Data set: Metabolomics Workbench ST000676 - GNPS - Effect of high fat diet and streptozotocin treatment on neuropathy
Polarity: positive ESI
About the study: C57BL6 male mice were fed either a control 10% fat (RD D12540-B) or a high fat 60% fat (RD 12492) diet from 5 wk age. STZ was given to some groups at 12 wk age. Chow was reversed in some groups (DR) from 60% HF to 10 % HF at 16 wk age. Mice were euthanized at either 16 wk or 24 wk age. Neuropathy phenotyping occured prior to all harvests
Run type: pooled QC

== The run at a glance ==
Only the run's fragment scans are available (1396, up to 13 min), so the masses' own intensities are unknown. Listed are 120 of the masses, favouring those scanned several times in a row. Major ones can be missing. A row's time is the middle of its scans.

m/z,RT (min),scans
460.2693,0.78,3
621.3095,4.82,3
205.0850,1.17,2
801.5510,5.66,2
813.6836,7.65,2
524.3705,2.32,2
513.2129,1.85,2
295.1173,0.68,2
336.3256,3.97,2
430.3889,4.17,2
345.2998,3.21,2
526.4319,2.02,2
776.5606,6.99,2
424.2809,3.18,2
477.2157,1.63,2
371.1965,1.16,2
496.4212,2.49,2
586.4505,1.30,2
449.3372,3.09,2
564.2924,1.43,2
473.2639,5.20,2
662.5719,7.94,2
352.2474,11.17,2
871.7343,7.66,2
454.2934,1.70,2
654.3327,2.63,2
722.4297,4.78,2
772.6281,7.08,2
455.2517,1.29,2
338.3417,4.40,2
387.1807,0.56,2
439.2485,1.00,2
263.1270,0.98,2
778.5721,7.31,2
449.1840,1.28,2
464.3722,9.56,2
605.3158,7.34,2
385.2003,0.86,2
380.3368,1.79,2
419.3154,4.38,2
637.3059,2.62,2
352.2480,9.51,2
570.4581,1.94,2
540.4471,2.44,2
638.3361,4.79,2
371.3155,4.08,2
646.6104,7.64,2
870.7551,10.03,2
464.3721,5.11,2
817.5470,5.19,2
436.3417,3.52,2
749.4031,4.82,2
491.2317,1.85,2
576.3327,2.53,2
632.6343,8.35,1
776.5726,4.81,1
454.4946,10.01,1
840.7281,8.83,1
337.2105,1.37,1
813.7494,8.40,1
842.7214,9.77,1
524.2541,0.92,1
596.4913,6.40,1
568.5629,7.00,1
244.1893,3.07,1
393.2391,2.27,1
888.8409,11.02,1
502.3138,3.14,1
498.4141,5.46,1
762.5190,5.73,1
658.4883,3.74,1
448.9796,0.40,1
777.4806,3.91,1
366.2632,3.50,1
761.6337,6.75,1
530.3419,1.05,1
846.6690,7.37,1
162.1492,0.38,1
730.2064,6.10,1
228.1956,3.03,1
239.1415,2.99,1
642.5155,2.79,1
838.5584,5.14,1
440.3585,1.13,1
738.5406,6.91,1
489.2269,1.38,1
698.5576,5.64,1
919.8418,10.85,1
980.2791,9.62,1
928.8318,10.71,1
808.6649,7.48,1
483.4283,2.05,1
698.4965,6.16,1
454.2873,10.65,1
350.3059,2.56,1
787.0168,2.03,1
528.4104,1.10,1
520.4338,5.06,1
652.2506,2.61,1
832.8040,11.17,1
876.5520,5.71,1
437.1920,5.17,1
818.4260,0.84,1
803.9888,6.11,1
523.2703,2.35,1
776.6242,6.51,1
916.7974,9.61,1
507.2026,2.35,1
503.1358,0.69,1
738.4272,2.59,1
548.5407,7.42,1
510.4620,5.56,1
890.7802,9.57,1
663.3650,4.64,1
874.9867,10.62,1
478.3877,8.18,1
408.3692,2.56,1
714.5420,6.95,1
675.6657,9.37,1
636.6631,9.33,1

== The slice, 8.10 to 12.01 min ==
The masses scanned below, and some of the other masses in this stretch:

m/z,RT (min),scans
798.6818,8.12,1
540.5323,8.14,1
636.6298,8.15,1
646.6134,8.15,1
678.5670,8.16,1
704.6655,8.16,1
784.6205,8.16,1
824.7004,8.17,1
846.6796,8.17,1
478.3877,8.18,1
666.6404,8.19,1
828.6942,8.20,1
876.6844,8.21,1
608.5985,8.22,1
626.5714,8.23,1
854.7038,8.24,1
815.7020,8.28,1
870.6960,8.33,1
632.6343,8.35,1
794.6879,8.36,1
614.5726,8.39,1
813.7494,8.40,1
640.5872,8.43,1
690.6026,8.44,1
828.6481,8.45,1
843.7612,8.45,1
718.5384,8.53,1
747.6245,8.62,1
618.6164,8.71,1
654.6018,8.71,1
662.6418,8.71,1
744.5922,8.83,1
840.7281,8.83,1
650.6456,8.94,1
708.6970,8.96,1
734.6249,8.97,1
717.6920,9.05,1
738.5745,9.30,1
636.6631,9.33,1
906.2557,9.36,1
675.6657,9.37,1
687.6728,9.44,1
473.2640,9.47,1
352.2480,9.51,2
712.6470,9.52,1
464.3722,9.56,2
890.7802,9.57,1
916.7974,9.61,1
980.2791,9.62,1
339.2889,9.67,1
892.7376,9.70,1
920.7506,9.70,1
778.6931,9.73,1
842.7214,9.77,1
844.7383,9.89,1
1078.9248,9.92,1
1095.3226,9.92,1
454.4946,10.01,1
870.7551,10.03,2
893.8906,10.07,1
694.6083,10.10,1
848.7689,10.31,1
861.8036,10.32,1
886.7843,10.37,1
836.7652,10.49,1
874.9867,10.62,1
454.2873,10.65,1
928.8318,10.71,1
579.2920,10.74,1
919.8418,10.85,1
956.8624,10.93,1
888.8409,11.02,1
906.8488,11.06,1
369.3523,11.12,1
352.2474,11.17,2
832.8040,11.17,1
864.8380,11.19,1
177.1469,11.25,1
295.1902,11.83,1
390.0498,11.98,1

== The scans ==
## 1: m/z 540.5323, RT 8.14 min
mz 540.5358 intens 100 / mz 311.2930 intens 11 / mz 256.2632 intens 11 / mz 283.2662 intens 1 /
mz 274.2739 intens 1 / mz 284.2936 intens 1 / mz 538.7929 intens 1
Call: Composition C34H70NO3+; not identified further. Confidence 0.99.
Annotated peaks: 540.5358 = C34H70NO3+ (precursor); 311.2930 = C20H39O2+; 284.2936 = C18H38NO+; 274.2739 = C16H36NO2+; 256.2632 = C16H34NO+

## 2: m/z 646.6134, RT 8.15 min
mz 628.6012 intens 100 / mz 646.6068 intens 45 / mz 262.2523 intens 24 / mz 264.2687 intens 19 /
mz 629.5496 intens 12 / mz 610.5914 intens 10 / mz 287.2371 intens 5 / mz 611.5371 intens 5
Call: Composition C42H80NO3+; not identified further. Confidence 0.99. Likely class: Sphingolipids.
Annotated peaks: 646.6068 = C42H80NO3+ (precursor); 628.6012 = C42H78NO2+ loss of H2O; 610.5914 = C42H76NO+ loss of 2 H2O; 287.2371 = C20H31O+; 264.2687 = C18H34N+; 262.2523 = C18H32N+

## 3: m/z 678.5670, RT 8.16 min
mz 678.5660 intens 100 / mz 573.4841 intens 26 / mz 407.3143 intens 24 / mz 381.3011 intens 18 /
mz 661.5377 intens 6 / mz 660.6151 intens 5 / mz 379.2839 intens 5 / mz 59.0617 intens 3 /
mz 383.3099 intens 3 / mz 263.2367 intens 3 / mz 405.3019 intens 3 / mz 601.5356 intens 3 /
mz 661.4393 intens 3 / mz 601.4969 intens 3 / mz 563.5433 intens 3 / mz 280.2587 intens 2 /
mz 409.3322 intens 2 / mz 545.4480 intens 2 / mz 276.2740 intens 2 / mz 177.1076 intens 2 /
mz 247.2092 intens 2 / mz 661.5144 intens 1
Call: Ion C41H76NO6+, likely [M+NH4]+ of C41H72O6; structure open. Confidence 0.94. Likely class: Glycerolipids.
Annotated peaks: 678.5660 = C41H76NO6+ (precursor); 661.5377 = C41H73O6+ loss of NH3; 601.5356 = C36H73O6+ loss of C5H3N; 573.4841 = C37H65O4+ loss of C4H11NO2; 563.5433 = C40H69N+•; 409.3322 = C25H45O4+; 407.3143 = C25H43O4+; 405.3019 = C25H41O4+; 381.3011 = C23H41O4+; 379.2839 = C23H39O4+; 263.2367 = C18H31O+

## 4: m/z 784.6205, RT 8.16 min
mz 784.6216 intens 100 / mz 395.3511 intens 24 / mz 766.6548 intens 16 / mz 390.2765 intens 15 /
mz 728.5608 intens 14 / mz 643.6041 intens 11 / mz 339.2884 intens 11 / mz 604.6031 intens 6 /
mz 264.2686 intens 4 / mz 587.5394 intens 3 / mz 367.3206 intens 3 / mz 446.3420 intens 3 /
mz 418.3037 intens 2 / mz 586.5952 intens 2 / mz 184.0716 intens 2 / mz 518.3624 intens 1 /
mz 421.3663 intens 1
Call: Composition C45H87NO7P+; not identified further. Confidence 0.99. Likely class: Glycerophospholipids.
Annotated peaks: 784.6216 = C45H87NO7P+ (precursor); 728.5608 = C41H79NO7P+ loss of C4H8; 643.6041 = C43H79O3+ loss of C2H8NO4P; 604.6031 = C40H78NO2+ loss of C5H9O5P; 587.5394 = C39H71O3+ loss of C6H16NO4P; 586.5952 = C40H76NO+ loss of C5H11O6P; 518.3624 = C27H53NO6P+; 421.3663 = C27H49O3+; 395.3511 = C25H47O3+; 367.3206 = C23H43O3+; 339.2884 = C21H39O3+; 264.2686 = C18H34N+

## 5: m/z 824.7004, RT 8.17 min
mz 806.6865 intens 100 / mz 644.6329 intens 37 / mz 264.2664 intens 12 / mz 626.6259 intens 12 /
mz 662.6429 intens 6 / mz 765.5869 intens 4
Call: Lipid HexCer 43:2;O2 (C49H93NO8, [M+H]+); chains and positions are not fixed. Confidence 0.99.
Annotated peaks: 806.6865 = C49H92NO7+ loss of H2O; 662.6429 = C43H84NO3+ loss of C6H10O5; 644.6329 = C43H82NO2+ loss of C6H12O6; 626.6259 = C43H80NO+ loss of C6H14O7

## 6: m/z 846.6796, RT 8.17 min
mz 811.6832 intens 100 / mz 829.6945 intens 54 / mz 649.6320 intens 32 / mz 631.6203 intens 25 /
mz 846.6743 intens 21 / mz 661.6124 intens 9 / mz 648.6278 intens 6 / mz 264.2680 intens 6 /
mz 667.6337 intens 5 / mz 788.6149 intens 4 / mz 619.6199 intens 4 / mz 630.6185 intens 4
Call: Appears at about the same time as scan 5, and together they fit one molecule, C49H93NO8, as [M+H]+ there and [M+Na]+ here. Lipid HexCer 43:2;O2 (C49H93NO8, [M+Na]+); chains and positions are not fixed. Another ion of the same compound would help confirm this. Confidence 0.92.
Annotated peaks: 846.6743 = C49H93NNaO8+ (precursor); 631.6203 = C46H79+; 264.2680 = C18H34N+

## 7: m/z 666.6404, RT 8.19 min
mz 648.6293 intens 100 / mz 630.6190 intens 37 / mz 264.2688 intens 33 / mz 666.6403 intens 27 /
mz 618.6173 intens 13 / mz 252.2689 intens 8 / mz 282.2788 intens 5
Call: Lipid Cer 42:1;O3 (C42H83NO4, [M+H]+); chains and positions are not fixed. Confidence 0.99.
Annotated peaks: 666.6403 = C42H84NO4+ (precursor); 648.6293 = C42H82NO3+ loss of H2O; 630.6190 = C42H80NO2+ loss of 2 H2O; 618.6173 = C41H80NO2+ loss of CH4O2; 282.2788 = C18H36NO+; 264.2688 = C18H34N+; 252.2689 = C17H34N+

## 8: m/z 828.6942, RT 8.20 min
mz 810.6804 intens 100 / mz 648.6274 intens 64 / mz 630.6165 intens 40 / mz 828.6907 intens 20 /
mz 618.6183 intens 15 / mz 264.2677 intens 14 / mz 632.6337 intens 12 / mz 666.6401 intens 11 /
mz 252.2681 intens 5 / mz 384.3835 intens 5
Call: Ion C48H94NO9+, likely [M+H]+ of C48H93NO9; structure open. Confidence 1.00. Likely class: Sphingolipids.
Annotated peaks: 828.6907 = C48H94NO9+ (precursor); 810.6804 = C48H92NO8+ loss of H2O; 666.6401 = C42H84NO4+ loss of C6H10O5; 648.6274 = C42H82NO3+ loss of C6H12O6; 632.6337 = C42H82NO2+ loss of C6H12O7; 630.6165 = C42H80NO2+ loss of C6H14O7; 618.6183 = C41H80NO2+; 384.3835 = C24H50NO2+; 264.2677 = C18H34N+; 252.2681 = C17H34N+

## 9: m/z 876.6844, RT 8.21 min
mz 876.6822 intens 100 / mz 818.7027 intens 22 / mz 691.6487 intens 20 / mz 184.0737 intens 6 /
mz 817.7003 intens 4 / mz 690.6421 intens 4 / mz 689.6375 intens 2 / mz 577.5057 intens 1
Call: Best ion formula, uncertain: C50H95NNaO9+. Another ion of the same compound would help confirm this. Confidence 0.83.
Annotated peaks: 876.6822 = C50H95NNaO9+ (precursor); 690.6421 = C44H84NO4+ loss of C6H11NaO5; 689.6375 = C43H86NaO4+ loss of C7H9NO5

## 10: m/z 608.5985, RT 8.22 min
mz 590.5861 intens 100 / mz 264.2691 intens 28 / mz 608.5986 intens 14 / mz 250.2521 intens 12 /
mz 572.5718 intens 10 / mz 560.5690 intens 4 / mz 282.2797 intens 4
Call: Ion C39H78NO3+, likely [M+H]+ of C39H77NO3; structure open. Confidence 0.99. Likely class: Sphingolipids.
Annotated peaks: 608.5986 = C39H78NO3+ (precursor); 590.5861 = C39H76NO2+ loss of H2O; 572.5718 = C39H74NO+ loss of 2 H2O; 282.2797 = C18H36NO+; 264.2691 = C18H34N+; 250.2521 = C17H32N+

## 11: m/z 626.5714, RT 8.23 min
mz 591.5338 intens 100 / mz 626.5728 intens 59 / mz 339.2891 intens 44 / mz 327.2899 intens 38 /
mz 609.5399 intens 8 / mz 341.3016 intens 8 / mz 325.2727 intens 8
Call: diacylglycerol; DG 17:0_18:1; C38H72O5; [M+NH4]+.
Annotated peaks: 626.5728 = C38H76NO5+ (precursor); 591.5338 = C38H71O4+ loss of H2O + NH3; 339.2891 = C21H39O3+; 327.2899 = C20H39O3+; 325.2727 = C20H37O3+

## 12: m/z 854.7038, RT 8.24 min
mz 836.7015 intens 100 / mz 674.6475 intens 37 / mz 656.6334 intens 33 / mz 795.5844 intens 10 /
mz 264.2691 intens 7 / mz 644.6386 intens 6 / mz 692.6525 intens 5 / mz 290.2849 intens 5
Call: Tentatively the lipid HexCer 44:2;O3 (C50H95NO9, [M+H]+). Confidence 0.51.
Annotated peaks: 836.7015 = C50H94NO8+ loss of H2O; 692.6525 = C44H86NO4+ loss of C6H10O5; 674.6475 = C44H84NO3+ loss of C6H12O6; 656.6334 = C44H82NO2+ loss of C6H14O7; 290.2849 = C20H36N+; 264.2691 = C18H34N+

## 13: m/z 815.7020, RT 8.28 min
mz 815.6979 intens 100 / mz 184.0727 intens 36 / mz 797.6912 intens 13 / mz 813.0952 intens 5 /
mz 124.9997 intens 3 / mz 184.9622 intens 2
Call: Level 3: SM 42:1;O2 | C47H95N2O6P | [M+H]+.
Annotated peaks: 815.6979 = C47H96N2O6P+ (precursor); 797.6912 = C47H94N2O5P+ loss of H2O; 184.0727 = C5H15NO4P+; 124.9997 = C2H6O4P+

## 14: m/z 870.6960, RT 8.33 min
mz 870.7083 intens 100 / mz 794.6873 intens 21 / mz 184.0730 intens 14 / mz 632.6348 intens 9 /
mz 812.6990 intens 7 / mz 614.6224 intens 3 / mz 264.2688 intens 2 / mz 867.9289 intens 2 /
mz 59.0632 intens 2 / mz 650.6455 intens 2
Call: PC 42:2, C50H96NO8P, [M+H]+; phosphatidylcholine by its class-specific fragments. Sum composition; the individual chains are not resolved.
Annotated peaks: 650.6455 = C42H84NO3+; 632.6348 = C42H82NO2+; 614.6224 = C42H80NO+; 264.2688 = C18H34N+; 184.0730 = C5H15NO4P+

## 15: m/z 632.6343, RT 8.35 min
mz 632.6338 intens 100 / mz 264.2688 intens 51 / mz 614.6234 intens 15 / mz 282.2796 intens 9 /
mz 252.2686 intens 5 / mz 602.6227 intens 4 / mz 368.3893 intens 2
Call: Composition C42H82NO2+; not identified further. Confidence 1.00. Likely class: Sphingolipids.
Annotated peaks: 632.6338 = C42H82NO2+ (precursor); 614.6234 = C42H80NO+ loss of H2O; 602.6227 = C41H80NO+ loss of CH2O; 368.3893 = C24H50NO+; 282.2796 = C18H36NO+; 264.2688 = C18H34N+; 252.2686 = C17H34N+

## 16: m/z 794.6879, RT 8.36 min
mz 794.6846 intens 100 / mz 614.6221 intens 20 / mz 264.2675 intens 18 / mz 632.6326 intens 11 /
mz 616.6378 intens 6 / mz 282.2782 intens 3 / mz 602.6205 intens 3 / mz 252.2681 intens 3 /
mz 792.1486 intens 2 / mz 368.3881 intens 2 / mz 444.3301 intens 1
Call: Ion C48H92NO7+, likely [M+H-H2O]+ of C48H93NO8; structure open. Confidence 0.99. Likely class: Sphingolipids.
Annotated peaks: 794.6846 = C48H92NO7+ (precursor); 632.6326 = C42H82NO2+ loss of C6H10O5; 616.6378 = C42H82NO+ loss of C6H10O6; 614.6221 = C42H80NO+ loss of C6H12O6; 602.6205 = C41H80NO+ loss of C7H12O6; 444.3301 = C24H46NO6+; 368.3881 = C24H50NO+; 282.2782 = C18H36NO+; 264.2675 = C18H34N+; 252.2681 = C17H34N+

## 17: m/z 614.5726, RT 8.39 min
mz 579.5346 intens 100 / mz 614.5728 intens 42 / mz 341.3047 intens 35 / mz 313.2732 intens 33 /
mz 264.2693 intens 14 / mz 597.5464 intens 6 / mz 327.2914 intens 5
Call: The fragments point to diacylglycerol: DG 16:0_18:0, C37H72O5, [M+NH4]+.
Annotated peaks: 614.5728 = C37H76NO5+ (precursor); 597.5464 = C37H73O5+ loss of NH3; 579.5346 = C37H71O4+ loss of H2O + NH3; 341.3047 = C21H41O3+; 313.2732 = C19H37O3+; 264.2693 = C18H34N+

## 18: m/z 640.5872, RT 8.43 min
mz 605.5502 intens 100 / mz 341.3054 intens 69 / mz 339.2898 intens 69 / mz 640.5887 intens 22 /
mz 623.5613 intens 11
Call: DG 18:0_18:1, C39H74O5, [M+NH4]+; diacylglycerol by its class-specific fragments.
Annotated peaks: 640.5887 = C39H78NO5+ (precursor); 623.5613 = C39H75O5+ loss of NH3; 605.5502 = C39H73O4+ loss of H2O + NH3; 341.3054 = C21H41O3+; 339.2898 = C21H39O3+

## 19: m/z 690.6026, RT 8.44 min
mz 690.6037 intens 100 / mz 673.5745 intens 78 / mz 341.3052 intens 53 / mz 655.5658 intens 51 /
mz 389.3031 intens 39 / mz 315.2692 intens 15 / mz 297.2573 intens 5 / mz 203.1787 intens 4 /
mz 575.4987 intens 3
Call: Level 3: DG 18:0_22:4 | C43H76O5 | [M+NH4]+.
Annotated peaks: 690.6037 = C43H80NO5+ (precursor); 673.5745 = C43H77O5+ loss of NH3; 655.5658 = C43H75O4+ loss of H2O + NH3; 389.3031 = C25H41O3+; 341.3052 = C21H41O3+; 315.2692 = C22H35O+; 297.2573 = C22H33+; 203.1787 = C15H23+

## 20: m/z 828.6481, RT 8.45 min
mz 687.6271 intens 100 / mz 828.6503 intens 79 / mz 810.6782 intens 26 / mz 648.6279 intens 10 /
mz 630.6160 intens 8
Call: [M+H]+ of PE 42:2, C47H90NO8P (rule-based lipid annotation).
Annotated peaks: 828.6503 = C47H91NO8P+ (precursor); 687.6271 = C45H83O4+ loss of C2H8NO4P; 648.6279 = C42H82NO3+ loss of C5H9O5P; 630.6160 = C42H80NO2+ loss of C5H11O6P

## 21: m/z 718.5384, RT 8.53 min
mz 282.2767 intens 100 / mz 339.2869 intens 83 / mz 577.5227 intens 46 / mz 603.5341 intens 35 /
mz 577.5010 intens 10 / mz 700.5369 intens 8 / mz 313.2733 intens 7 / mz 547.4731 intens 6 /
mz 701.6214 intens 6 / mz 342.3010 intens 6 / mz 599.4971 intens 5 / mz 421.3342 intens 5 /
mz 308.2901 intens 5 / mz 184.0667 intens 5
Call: Fragments are those of a phosphatidylethanolamine. Mass fits PE 34:1, C39H76NO8P, as [M+H]+. Sum composition; the individual chains are not resolved.
Annotated peaks: 547.4731 = C35H63O4+; 342.3010 = C20H40NO3+; 339.2869 = C21H39O3+; 313.2733 = C19H37O3+

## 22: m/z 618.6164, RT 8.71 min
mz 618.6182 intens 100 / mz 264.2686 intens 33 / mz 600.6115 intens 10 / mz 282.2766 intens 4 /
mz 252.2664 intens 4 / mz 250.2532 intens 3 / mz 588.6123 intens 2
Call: Lipid: Cer 18:1;O2/23:0 (C41H81NO3, [M+H-H2O]+).
Annotated peaks: 618.6182 = C41H80NO2+ (precursor); 264.2686 = C18H34N+; 250.2532 = C17H32N+

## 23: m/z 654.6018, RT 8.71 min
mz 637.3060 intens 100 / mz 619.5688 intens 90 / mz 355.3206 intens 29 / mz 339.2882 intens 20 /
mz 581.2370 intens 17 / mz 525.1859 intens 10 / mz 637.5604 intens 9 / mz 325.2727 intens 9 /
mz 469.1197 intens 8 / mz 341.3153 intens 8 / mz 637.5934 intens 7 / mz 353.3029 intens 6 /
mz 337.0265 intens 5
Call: DG 18:1_19:0, C40H76O5, [M+NH4]+; diacylglycerol by its class-specific fragments.
Annotated peaks: 619.5688 = C40H75O4+ loss of H2O + NH3; 355.3206 = C22H43O3+; 353.3029 = C22H41O3+; 339.2882 = C21H39O3+; 325.2727 = C20H37O3+

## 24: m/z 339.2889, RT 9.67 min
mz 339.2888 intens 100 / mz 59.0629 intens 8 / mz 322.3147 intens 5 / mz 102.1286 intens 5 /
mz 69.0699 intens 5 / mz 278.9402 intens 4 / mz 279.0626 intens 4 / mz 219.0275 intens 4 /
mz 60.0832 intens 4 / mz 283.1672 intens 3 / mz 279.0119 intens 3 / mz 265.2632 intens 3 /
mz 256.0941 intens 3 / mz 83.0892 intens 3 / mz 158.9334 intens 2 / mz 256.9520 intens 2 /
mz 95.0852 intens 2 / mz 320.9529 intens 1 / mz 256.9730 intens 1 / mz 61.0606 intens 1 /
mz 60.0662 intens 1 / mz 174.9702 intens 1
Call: Best ion formula, uncertain: C21H39O3+.

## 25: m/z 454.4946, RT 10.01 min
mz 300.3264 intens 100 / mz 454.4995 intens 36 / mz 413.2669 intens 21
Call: Best ion formula, uncertain: C30H64NO+. A better scan would help confirm this. Confidence 0.66.
Annotated peaks: 454.4995 = C30H64NO+ (precursor); 300.3264 = C19H42NO+ loss of C11H22

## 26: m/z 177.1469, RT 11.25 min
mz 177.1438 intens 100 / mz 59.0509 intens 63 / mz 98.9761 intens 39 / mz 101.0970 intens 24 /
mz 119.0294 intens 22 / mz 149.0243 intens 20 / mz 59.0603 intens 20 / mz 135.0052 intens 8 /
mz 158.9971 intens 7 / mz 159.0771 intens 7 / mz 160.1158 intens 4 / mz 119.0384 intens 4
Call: By mass alone: 101.0970 C6H13O+.

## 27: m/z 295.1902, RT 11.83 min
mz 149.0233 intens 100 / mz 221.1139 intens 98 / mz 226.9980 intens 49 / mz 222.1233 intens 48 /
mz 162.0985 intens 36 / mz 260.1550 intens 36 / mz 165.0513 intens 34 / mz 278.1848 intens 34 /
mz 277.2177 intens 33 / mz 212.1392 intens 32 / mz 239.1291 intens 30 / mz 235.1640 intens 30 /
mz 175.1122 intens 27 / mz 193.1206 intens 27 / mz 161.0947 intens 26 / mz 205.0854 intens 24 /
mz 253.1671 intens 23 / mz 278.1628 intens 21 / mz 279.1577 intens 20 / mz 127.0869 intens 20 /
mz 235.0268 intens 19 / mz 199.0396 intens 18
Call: Precursor loses NH3 to 278.1628.

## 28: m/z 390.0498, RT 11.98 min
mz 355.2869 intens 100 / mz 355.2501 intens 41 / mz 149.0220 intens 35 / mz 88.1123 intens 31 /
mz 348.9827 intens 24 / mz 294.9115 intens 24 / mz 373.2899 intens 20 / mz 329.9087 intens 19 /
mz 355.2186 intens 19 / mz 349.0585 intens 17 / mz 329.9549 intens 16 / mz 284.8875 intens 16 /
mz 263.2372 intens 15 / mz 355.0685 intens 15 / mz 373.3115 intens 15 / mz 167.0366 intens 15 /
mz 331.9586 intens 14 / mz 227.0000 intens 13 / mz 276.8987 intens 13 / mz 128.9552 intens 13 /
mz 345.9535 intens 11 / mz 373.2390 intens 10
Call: By mass alone: 88.1123 C5H14N+.

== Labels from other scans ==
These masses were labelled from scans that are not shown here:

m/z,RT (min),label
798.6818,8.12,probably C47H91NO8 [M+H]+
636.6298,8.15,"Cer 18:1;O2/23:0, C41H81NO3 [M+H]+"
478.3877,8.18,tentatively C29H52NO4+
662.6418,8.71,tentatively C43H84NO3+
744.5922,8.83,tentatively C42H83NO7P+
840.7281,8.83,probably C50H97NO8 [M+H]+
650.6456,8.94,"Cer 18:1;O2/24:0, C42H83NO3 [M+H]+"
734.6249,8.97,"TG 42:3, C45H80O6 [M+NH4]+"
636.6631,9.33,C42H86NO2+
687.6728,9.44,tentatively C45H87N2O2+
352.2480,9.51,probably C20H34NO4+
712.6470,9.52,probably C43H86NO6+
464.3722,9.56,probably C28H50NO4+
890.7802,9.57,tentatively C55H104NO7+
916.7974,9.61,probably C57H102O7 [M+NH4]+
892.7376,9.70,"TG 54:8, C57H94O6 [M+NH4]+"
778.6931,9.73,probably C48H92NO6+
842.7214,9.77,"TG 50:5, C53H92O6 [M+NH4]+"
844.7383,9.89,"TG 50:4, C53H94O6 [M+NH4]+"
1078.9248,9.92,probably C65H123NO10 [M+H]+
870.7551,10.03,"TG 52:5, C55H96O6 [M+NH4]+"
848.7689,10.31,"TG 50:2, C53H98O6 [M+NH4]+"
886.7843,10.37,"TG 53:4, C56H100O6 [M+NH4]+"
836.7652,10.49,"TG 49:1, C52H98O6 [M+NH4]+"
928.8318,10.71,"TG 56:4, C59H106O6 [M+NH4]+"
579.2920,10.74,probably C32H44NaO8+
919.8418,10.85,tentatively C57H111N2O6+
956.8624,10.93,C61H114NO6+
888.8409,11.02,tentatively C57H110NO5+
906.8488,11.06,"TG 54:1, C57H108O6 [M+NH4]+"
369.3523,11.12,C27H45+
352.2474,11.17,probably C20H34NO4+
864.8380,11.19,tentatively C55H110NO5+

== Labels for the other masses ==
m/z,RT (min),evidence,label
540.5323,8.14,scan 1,C34H70NO3+
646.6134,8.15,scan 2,C42H80NO3+
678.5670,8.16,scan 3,probably C41H72O6 [M+NH4]+
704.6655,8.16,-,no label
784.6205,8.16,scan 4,C45H87NO7P+
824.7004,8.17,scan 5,"HexCer 43:2;O2, C49H93NO8 [M+H]+"
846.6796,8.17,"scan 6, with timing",probably [M+Na]+ of the molecule that gives 824.7004 (HexCer 43:2;O2)
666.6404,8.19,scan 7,"Cer 42:1;O3, C42H83NO4 [M+H]+"
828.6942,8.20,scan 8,probably C48H93NO9 [M+H]+
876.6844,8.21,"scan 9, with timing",probably [M+Na]+ of the molecule that gives 854.7038 (tentatively HexCer 44:2;O3)
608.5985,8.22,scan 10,probably C39H77NO3 [M+H]+
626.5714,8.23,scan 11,"DG 17:0_18:1, C38H72O5 [M+NH4]+"
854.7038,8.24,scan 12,"tentatively HexCer 44:2;O3, C50H95NO9 [M+H]+"
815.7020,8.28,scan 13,"SM 42:1;O2, C47H95N2O6P [M+H]+"
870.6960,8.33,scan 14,"PC 42:2, C50H96NO8P [M+H]+"
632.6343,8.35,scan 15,C42H82NO2+
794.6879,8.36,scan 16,probably C48H93NO8 [M+H-H2O]+
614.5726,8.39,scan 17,"DG 16:0_18:0, C37H72O5 [M+NH4]+"
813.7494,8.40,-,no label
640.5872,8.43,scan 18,"DG 18:0_18:1, C39H74O5 [M+NH4]+"
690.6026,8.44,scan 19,"DG 18:0_22:4, C43H76O5 [M+NH4]+"
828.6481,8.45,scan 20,"PE 42:2, C47H90NO8P [M+H]+"
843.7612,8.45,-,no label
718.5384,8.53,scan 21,"PE 34:1, C39H76NO8P [M+H]+"
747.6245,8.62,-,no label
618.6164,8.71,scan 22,"Cer 18:1;O2/23:0, C41H81NO3 [M+H-H2O]+"
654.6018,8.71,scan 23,"DG 18:1_19:0, C40H76O5 [M+NH4]+"
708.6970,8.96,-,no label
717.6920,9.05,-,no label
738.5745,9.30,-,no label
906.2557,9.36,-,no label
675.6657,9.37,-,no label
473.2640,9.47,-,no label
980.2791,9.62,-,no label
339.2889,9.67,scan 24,tentatively C21H39O3+
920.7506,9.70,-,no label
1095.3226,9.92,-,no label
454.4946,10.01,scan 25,tentatively C30H64NO+
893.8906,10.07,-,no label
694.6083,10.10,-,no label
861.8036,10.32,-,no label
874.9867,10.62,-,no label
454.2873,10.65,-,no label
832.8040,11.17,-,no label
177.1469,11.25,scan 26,no label
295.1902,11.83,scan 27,no label
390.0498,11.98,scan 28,no label

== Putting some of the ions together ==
- At 8.17 min, 2 masses probably come from one molecule, HexCer 43:2;O2 (C49H93NO8): 824.7004 [M+H]+ and 846.6796 [M+Na]+.
- At 8.24 min, 2 masses probably come from one molecule, tentatively HexCer 44:2;O3 (C50H95NO9): 854.7038 [M+H]+ and 876.6844 [M+Na]+.